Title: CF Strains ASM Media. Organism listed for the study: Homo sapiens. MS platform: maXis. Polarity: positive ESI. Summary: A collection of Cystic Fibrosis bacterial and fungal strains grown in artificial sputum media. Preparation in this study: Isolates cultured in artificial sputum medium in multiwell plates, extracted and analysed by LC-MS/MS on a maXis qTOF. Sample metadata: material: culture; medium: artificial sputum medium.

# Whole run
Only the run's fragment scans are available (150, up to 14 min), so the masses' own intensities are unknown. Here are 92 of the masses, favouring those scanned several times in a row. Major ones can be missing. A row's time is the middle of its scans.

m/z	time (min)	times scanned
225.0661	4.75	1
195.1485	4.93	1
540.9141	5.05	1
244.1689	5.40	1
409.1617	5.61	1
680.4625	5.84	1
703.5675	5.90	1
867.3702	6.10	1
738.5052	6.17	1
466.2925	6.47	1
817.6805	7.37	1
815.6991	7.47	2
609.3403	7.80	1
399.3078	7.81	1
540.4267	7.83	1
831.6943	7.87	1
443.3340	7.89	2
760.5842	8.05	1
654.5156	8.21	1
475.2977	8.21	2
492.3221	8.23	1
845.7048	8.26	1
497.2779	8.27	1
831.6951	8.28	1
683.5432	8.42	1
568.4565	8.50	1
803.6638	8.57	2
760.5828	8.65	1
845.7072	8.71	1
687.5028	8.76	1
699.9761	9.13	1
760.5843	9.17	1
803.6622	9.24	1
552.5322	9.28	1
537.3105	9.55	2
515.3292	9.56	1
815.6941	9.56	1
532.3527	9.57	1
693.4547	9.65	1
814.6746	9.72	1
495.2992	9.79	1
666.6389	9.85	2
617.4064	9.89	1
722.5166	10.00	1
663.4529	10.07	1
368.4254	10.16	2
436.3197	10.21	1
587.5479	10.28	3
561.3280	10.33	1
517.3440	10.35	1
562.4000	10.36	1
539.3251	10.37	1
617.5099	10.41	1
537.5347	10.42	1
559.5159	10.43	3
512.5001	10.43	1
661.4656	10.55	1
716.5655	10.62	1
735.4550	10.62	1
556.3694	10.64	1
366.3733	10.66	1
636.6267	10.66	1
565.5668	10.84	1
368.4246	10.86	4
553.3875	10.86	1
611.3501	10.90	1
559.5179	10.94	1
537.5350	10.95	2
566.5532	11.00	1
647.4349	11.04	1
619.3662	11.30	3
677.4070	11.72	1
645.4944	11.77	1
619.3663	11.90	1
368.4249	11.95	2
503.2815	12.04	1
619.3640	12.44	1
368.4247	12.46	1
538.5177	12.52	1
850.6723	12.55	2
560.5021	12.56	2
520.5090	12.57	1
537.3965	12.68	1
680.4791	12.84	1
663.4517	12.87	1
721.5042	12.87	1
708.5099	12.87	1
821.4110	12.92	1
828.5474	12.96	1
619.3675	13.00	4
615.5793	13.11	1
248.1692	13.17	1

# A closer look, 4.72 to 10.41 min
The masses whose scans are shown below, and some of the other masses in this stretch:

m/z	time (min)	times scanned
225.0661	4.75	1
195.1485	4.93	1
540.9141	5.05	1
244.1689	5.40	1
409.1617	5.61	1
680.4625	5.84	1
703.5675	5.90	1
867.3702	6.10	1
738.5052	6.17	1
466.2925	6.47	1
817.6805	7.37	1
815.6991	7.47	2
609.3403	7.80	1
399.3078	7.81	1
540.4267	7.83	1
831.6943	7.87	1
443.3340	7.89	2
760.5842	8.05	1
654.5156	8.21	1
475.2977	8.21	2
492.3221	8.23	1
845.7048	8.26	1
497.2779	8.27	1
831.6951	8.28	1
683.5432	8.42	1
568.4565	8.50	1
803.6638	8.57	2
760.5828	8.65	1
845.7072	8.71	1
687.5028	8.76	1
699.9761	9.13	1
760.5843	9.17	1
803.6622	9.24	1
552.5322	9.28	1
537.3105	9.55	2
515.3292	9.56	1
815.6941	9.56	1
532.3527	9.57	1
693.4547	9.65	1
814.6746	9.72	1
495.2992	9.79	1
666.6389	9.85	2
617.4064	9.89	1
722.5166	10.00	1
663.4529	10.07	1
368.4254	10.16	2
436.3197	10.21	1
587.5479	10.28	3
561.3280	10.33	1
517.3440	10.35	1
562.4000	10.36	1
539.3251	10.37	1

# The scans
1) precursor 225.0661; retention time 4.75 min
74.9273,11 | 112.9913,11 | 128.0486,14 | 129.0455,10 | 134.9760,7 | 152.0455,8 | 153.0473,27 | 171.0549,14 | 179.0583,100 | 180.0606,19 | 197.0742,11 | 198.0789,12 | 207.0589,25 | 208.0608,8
Ion formula C13H9N2O2+; adduct and structure open. This scan alone may not settle the call.

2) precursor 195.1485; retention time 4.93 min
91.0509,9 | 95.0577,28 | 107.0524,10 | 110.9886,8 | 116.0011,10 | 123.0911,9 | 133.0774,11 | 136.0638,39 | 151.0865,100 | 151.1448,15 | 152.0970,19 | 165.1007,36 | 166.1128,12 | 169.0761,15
Best ion formula, uncertain: C11H19N2O+. The call may need more than this one scan.

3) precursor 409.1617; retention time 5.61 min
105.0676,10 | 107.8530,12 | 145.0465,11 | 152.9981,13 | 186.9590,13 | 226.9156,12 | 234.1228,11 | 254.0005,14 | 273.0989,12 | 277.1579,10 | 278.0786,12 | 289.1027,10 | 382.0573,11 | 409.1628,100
Best ion formula, uncertain: C22H26NaO6+.

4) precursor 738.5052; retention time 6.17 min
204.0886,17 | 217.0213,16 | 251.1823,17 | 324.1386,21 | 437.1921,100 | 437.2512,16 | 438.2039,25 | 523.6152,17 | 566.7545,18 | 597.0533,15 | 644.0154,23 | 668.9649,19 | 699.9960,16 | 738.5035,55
Best ion formula, uncertain: C41H73NO8P+. This scan alone may not settle the call.

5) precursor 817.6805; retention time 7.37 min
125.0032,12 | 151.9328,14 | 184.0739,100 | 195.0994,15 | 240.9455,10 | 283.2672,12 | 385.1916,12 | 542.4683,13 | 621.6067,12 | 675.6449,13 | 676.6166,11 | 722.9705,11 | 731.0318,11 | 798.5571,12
Probably PC O-38:2, C46H90NO7P, as [M+NH4]+.
Annotated peaks: 184.0739: C5H15NO4P+ | 542.4683: C32H65NO3P+

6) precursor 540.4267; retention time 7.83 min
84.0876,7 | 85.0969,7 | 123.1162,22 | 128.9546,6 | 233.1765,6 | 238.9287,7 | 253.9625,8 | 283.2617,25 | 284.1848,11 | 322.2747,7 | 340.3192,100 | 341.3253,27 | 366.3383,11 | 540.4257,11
Best ion formula, uncertain: C31H58NO6+.
Annotated peaks: 123.1162: C9H15+ | 233.1765: C12H25O4+ | 283.2617: C18H35O2+ | 284.1848: C15H26NO4+ | 322.2747: C20H36NO2+ | 340.3192: C21H42NO2+ | 366.3383: C23H44NO2+ | 540.4257: C31H58NO6+ precursor

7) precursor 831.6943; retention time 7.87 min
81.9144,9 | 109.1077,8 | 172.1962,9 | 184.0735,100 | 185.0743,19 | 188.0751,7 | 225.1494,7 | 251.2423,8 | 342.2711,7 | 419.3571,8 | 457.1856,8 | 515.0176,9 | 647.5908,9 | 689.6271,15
Best ion formula, uncertain: C47H96N2O7P+. Class: Glycerophospholipids.
Annotated peaks: 184.0735: C5H15NO4P+ | 225.1494: C13H21O3+

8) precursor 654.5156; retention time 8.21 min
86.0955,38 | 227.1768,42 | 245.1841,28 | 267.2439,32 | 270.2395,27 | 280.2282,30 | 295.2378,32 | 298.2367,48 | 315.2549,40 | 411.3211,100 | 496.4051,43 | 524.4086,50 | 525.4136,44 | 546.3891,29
Small ions: 86.0955 C5H12N+.

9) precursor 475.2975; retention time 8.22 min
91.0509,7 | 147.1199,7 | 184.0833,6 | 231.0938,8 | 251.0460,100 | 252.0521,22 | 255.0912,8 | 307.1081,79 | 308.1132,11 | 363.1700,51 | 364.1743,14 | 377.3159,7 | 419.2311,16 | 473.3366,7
Tentatively bis(2,4-ditert-butylphenyl) hydrogen phosphate, CC(C)(C)c1ccc(OP(=O)(O)Oc2ccc(C(C)(C)C)cc2C(C)(C)C)c(C(C)(C)C)c1 (C28H43O4P, [M+H]+). Class: Organic phosphoric acids and derivatives.
Chance of each structure for C28H43O4P [M+H]+: 0.66 bis(2,4-ditert-butylphenyl) hydrogen phosphate, CC(C)(C)c1ccc(OP(=O)(O)Oc2ccc(C(C)(C)C)cc2C(C)(C)C)c(C(C)(C)C)c1 | 0.34 none of these
Annotated peaks: 251.0460: C12H12O4P+ | 307.1081: C16H20O4P+ | 363.1700: C20H28O4P+ | 419.2311: C24H36O4P+ (C4H8 lost)

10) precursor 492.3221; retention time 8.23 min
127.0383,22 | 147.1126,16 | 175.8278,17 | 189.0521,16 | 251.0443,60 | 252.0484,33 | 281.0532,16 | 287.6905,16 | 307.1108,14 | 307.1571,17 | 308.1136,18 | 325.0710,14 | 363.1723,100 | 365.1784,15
Comes out with scan 9, and together they fit one molecule, C28H43O4P, as [M+H]+ there and [M+NH4]+ here. Going by this scan only: Best ion formula, uncertain: C30H42N3O3+. This scan alone may not settle the call.
Annotated peaks: 127.0383: C6H7O3+ | 147.1126: C6H15N2O2+ | 363.1723: C22H23N2O3+

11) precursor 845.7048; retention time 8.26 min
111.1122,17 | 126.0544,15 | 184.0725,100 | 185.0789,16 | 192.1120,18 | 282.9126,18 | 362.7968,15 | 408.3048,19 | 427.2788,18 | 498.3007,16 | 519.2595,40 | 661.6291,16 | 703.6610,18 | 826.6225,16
Best ion formula, uncertain: C48H98N2O7P+. This scan alone may not settle the call.

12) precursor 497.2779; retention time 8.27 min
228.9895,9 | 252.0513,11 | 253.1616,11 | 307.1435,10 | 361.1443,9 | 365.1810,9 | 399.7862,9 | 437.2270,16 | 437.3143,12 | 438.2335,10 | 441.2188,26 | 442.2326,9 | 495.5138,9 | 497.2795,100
Appears at about the same time as scan 9, and the two masses fit one molecule, C28H43O4P, as [M+H]+ there and [M+Na]+ here. So this ion is probably C28H43NaO4P+.

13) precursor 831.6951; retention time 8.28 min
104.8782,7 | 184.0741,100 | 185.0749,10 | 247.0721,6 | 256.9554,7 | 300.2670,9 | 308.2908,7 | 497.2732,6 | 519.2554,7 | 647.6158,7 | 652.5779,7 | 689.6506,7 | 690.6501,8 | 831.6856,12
Best ion formula, uncertain: C47H96N2O7P+. Class: Glycerophospholipids.
Annotated peaks: 184.0741: C5H15NO4P+ | 300.2670: C21H34N+ | 652.5779: C40H79NO3P+ | 690.6501: C41H89NO4P+ | 831.6856: C47H96N2O7P+ precursor

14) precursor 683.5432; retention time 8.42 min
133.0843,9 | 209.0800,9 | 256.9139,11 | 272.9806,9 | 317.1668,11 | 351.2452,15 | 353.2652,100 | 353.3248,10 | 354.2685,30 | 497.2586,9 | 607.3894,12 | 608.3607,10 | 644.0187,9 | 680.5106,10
Ion formula C38H76NaO8+; adduct and structure open. This scan alone may not settle the call.
Annotated peaks: 353.2652: C19H38NaO4+

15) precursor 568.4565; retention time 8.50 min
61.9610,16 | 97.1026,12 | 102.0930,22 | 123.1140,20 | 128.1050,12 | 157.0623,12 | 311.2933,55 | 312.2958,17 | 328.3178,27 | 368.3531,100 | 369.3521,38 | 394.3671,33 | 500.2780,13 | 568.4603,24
Best ion formula, uncertain: C33H62NO6+. This scan alone may not settle the call.

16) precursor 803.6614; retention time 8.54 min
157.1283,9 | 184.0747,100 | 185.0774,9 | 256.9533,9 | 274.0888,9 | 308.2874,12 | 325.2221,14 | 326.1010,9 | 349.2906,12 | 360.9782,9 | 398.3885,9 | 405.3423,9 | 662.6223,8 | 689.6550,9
Best ion formula, uncertain: C45H92N2O7P+.
Annotated peaks: 349.2906: C26H37+ | 662.6223: C39H85NO4P+

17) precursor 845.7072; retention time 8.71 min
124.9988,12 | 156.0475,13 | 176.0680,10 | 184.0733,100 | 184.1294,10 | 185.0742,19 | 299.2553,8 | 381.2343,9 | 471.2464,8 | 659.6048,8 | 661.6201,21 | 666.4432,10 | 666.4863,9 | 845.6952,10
Tentatively the lipid PC O-40:2 (C48H94NO7P, [M+NH4]+).
Annotated peaks: 184.0733: C5H15NO4P+ | 661.6201: C42H81N2O3+

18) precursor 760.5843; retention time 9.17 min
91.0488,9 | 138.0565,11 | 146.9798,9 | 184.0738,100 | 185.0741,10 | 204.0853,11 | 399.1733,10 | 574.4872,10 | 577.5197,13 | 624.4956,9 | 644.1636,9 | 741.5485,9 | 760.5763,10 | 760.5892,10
Probably PC 34:1, C42H82NO8P, as [M+H]+.
Annotated peaks: 184.0738: C5H15NO4P+ | 204.0853: C8H14NO5+ | 577.5197: C37H69O4+ | 760.5763: C42H83NO8P+ precursor | 760.5892: C42H83NO8P+ precursor

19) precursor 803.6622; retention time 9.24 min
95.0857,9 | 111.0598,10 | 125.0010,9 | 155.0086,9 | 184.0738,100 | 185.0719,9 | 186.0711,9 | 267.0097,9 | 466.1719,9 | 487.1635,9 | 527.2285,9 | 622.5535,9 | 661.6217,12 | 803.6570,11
Best ion formula, uncertain: C45H92N2O7P+.
Annotated peaks: 95.0857: C7H11+ | 125.0010: C2H6O4P+ | 155.0086: C5H3N2O4+ | 184.0738: C5H15NO4P+ | 803.6570: C45H92N2O7P+ precursor

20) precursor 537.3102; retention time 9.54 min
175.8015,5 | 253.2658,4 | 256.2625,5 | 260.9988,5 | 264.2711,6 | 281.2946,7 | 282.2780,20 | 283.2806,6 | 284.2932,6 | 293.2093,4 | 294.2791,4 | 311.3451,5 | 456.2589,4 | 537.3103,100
Best ion formula, uncertain: C33H42N2NaO3+. Another ion of the same compound would help confirm this.

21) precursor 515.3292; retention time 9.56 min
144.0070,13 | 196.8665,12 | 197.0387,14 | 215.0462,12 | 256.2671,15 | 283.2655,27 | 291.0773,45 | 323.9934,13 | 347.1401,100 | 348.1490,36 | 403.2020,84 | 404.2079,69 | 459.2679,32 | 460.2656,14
Best ion formula, uncertain: C31H48O4P+.
Annotated peaks: 215.0462: C9H12O4P+ | 291.0773: C15H16O4P+ | 347.1401: C19H24O4P+ | 403.2020: C23H32O4P+ | 459.2679: C27H40O4P+ (C4H8 lost)

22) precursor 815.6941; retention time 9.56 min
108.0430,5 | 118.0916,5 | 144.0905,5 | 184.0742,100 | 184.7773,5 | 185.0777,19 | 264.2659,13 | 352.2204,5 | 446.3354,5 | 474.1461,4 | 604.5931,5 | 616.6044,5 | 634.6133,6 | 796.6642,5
Tentatively the lipid SM 42:1;O2 (C47H95N2O6P, [M+H]+).
Annotated peaks: 616.6044: C41H78NO2+ | 634.6133: C41H80NO3+

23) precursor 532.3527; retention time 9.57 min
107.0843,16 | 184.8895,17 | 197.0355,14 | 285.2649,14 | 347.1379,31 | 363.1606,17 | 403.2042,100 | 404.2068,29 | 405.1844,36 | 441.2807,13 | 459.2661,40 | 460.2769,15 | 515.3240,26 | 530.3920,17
Best ion formula, uncertain: C33H46N3O3+. This scan alone may not settle the call.
Annotated peaks: 107.0843: C8H11+ | 347.1379: C21H19N2O3+ | 403.2042: C25H27N2O3+ | 441.2807: C31H37O2+ (C2H9N3O lost) | 459.2661: C29H35N2O3+ (C4H11N lost) | 515.3240: C33H43N2O3+ (NH3 lost)

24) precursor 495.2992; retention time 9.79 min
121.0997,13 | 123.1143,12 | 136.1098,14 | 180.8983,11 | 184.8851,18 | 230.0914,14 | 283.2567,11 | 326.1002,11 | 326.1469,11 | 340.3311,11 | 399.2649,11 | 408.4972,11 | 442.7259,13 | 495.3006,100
Ion formula C29H45NaO3P+; adduct and structure open. Another ion of the same compound would help confirm this.

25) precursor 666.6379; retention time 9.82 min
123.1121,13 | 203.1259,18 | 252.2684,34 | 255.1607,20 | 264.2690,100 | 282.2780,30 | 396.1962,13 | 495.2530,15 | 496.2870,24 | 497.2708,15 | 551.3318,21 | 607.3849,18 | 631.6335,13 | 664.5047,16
Probably Cer 42:1;O3, C42H83NO4, as [M+H]+.

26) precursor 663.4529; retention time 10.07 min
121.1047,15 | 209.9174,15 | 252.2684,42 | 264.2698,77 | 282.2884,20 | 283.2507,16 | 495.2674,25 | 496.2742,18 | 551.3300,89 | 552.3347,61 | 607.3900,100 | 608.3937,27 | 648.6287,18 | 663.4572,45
Ion C42H64O4P+, likely [M+H]+ of C42H63O4P; structure open.

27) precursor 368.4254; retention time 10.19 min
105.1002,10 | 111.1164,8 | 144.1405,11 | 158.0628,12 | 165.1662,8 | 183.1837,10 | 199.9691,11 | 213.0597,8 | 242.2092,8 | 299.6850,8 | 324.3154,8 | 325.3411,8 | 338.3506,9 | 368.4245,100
Best ion formula, uncertain: C25H54N+. This scan alone may not settle the call.

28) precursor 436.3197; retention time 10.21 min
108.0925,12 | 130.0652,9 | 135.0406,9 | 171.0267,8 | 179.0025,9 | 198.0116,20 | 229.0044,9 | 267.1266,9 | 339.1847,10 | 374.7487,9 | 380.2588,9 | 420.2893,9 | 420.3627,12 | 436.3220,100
Precursor loses C4H8 to 380.2588. Small ions: 130.0652 C9H8N+.

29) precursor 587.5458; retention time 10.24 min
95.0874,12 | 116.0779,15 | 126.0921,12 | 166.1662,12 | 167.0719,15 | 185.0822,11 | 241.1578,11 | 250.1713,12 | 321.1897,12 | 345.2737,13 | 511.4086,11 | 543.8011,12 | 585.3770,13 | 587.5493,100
Best ion formula, uncertain: C36H72N2NaO2+. Another ion of the same compound would help confirm this.

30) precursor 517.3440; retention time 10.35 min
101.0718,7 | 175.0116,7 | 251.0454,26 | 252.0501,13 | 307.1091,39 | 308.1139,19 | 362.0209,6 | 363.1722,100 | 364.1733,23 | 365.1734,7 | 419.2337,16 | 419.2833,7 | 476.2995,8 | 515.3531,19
Best ion formula, uncertain: C31H50O4P+. Another ion of the same compound would help confirm this.
Annotated peaks: 251.0454: C12H12O4P+ | 307.1091: C16H20O4P+ | 363.1722: C20H28O4P+ | 419.2337: C24H36O4P+ (C7H14 lost)

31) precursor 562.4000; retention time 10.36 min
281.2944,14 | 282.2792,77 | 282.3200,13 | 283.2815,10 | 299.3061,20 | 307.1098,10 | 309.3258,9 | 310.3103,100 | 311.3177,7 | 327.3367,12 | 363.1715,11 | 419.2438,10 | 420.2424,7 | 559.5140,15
Best ion formula, uncertain: C33H57NO4P+.
Chance of each structure for C33H53O4P [M+NH4]+: 0.12 bis(2,4-ditert-butylphenyl) pentyl phosphate, CCCCCOP(=O)(Oc1ccc(C(C)(C)C)cc1C(C)(C)C)Oc1ccc(C(C)(C)C)cc1C(C)(C)C | 0.88 none of these
Annotated peaks: 282.2792: C18H36NO+ | 310.3103: C20H40NO+ | 363.1715: C20H28O4P+

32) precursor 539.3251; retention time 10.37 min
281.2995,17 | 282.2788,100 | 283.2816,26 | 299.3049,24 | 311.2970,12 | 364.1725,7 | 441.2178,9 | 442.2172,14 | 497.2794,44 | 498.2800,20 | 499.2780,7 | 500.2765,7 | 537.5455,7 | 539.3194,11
Best ion formula, uncertain: C31H49NaO4P+. Another ion of the same compound would help confirm this. Much of the strong signal is not assigned to this ion.

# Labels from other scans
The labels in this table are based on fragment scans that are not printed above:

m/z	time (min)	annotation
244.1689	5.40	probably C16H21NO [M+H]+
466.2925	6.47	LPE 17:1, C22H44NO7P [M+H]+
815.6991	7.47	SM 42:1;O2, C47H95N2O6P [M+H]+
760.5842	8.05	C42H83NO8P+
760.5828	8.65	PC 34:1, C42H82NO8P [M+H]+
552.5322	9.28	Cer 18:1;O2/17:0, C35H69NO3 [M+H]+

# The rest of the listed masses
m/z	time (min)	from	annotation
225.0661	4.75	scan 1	probably C13H9N2O2+
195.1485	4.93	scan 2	tentatively C11H19N2O+
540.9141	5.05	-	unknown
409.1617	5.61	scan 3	tentatively C22H26NaO6+
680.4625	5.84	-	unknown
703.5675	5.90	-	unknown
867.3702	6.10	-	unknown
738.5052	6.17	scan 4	tentatively C41H73NO8P+
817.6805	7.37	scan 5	likely PC O-38:2, C46H90NO7P [M+NH4]+
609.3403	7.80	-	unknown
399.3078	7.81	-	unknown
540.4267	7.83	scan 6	tentatively C31H58NO6+
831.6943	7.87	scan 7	tentatively C47H96N2O7P+
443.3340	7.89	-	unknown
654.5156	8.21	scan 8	unknown
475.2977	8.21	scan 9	tentatively bis(2,4-ditert-butylphenyl) hydrogen phosphate, C28H43O4P [M+H]+, usually a lab contaminant
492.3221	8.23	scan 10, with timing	tentatively C30H42N3O3+, though it may just be [M+NH4]+ of the molecule that gives 475.2977 (C28H43O4P), usually a lab contaminant
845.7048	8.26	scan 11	tentatively C48H98N2O7P+
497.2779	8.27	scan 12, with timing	probably [M+Na]+ of the molecule that gives 475.2977 (C28H43O4P), usually a lab contaminant
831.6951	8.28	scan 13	tentatively C47H96N2O7P+
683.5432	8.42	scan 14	probably C38H76NaO8+
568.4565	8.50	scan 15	tentatively C33H62NO6+
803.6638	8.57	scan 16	tentatively C45H92N2O7P+
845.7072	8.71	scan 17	tentatively PC O-40:2, C48H94NO7P [M+NH4]+
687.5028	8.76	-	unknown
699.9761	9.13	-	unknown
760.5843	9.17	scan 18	likely PC 34:1, C42H82NO8P [M+H]+
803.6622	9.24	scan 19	tentatively C45H92N2O7P+
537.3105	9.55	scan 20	tentatively C33H42N2NaO3+
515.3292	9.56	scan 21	tentatively C31H48O4P+
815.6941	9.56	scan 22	tentatively SM 42:1;O2, C47H95N2O6P [M+H]+
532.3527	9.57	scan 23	tentatively C33H46N3O3+
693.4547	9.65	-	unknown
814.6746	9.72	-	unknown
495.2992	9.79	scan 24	probably C29H45NaO3P+
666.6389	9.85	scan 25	likely Cer 42:1;O3, C42H83NO4 [M+H]+
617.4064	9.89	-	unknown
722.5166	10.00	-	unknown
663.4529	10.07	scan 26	probably C42H63O4P [M+H]+
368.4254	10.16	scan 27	tentatively C25H54N+
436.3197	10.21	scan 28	unknown
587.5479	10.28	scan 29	tentatively C36H72N2NaO2+
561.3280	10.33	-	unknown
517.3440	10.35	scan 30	tentatively C31H50O4P+
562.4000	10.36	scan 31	tentatively C33H57NO4P+
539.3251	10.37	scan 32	tentatively C31H49NaO4P+ (the spectrum may be mixed)

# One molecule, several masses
- At 8.21 min, 2 masses probably come from one molecule, tentatively bis(2,4-ditert-butylphenyl) hydrogen phosphate (C28H43O4P), usually a lab contaminant: 475.2977 [M+H]+ and 497.2779 [M+Na]+.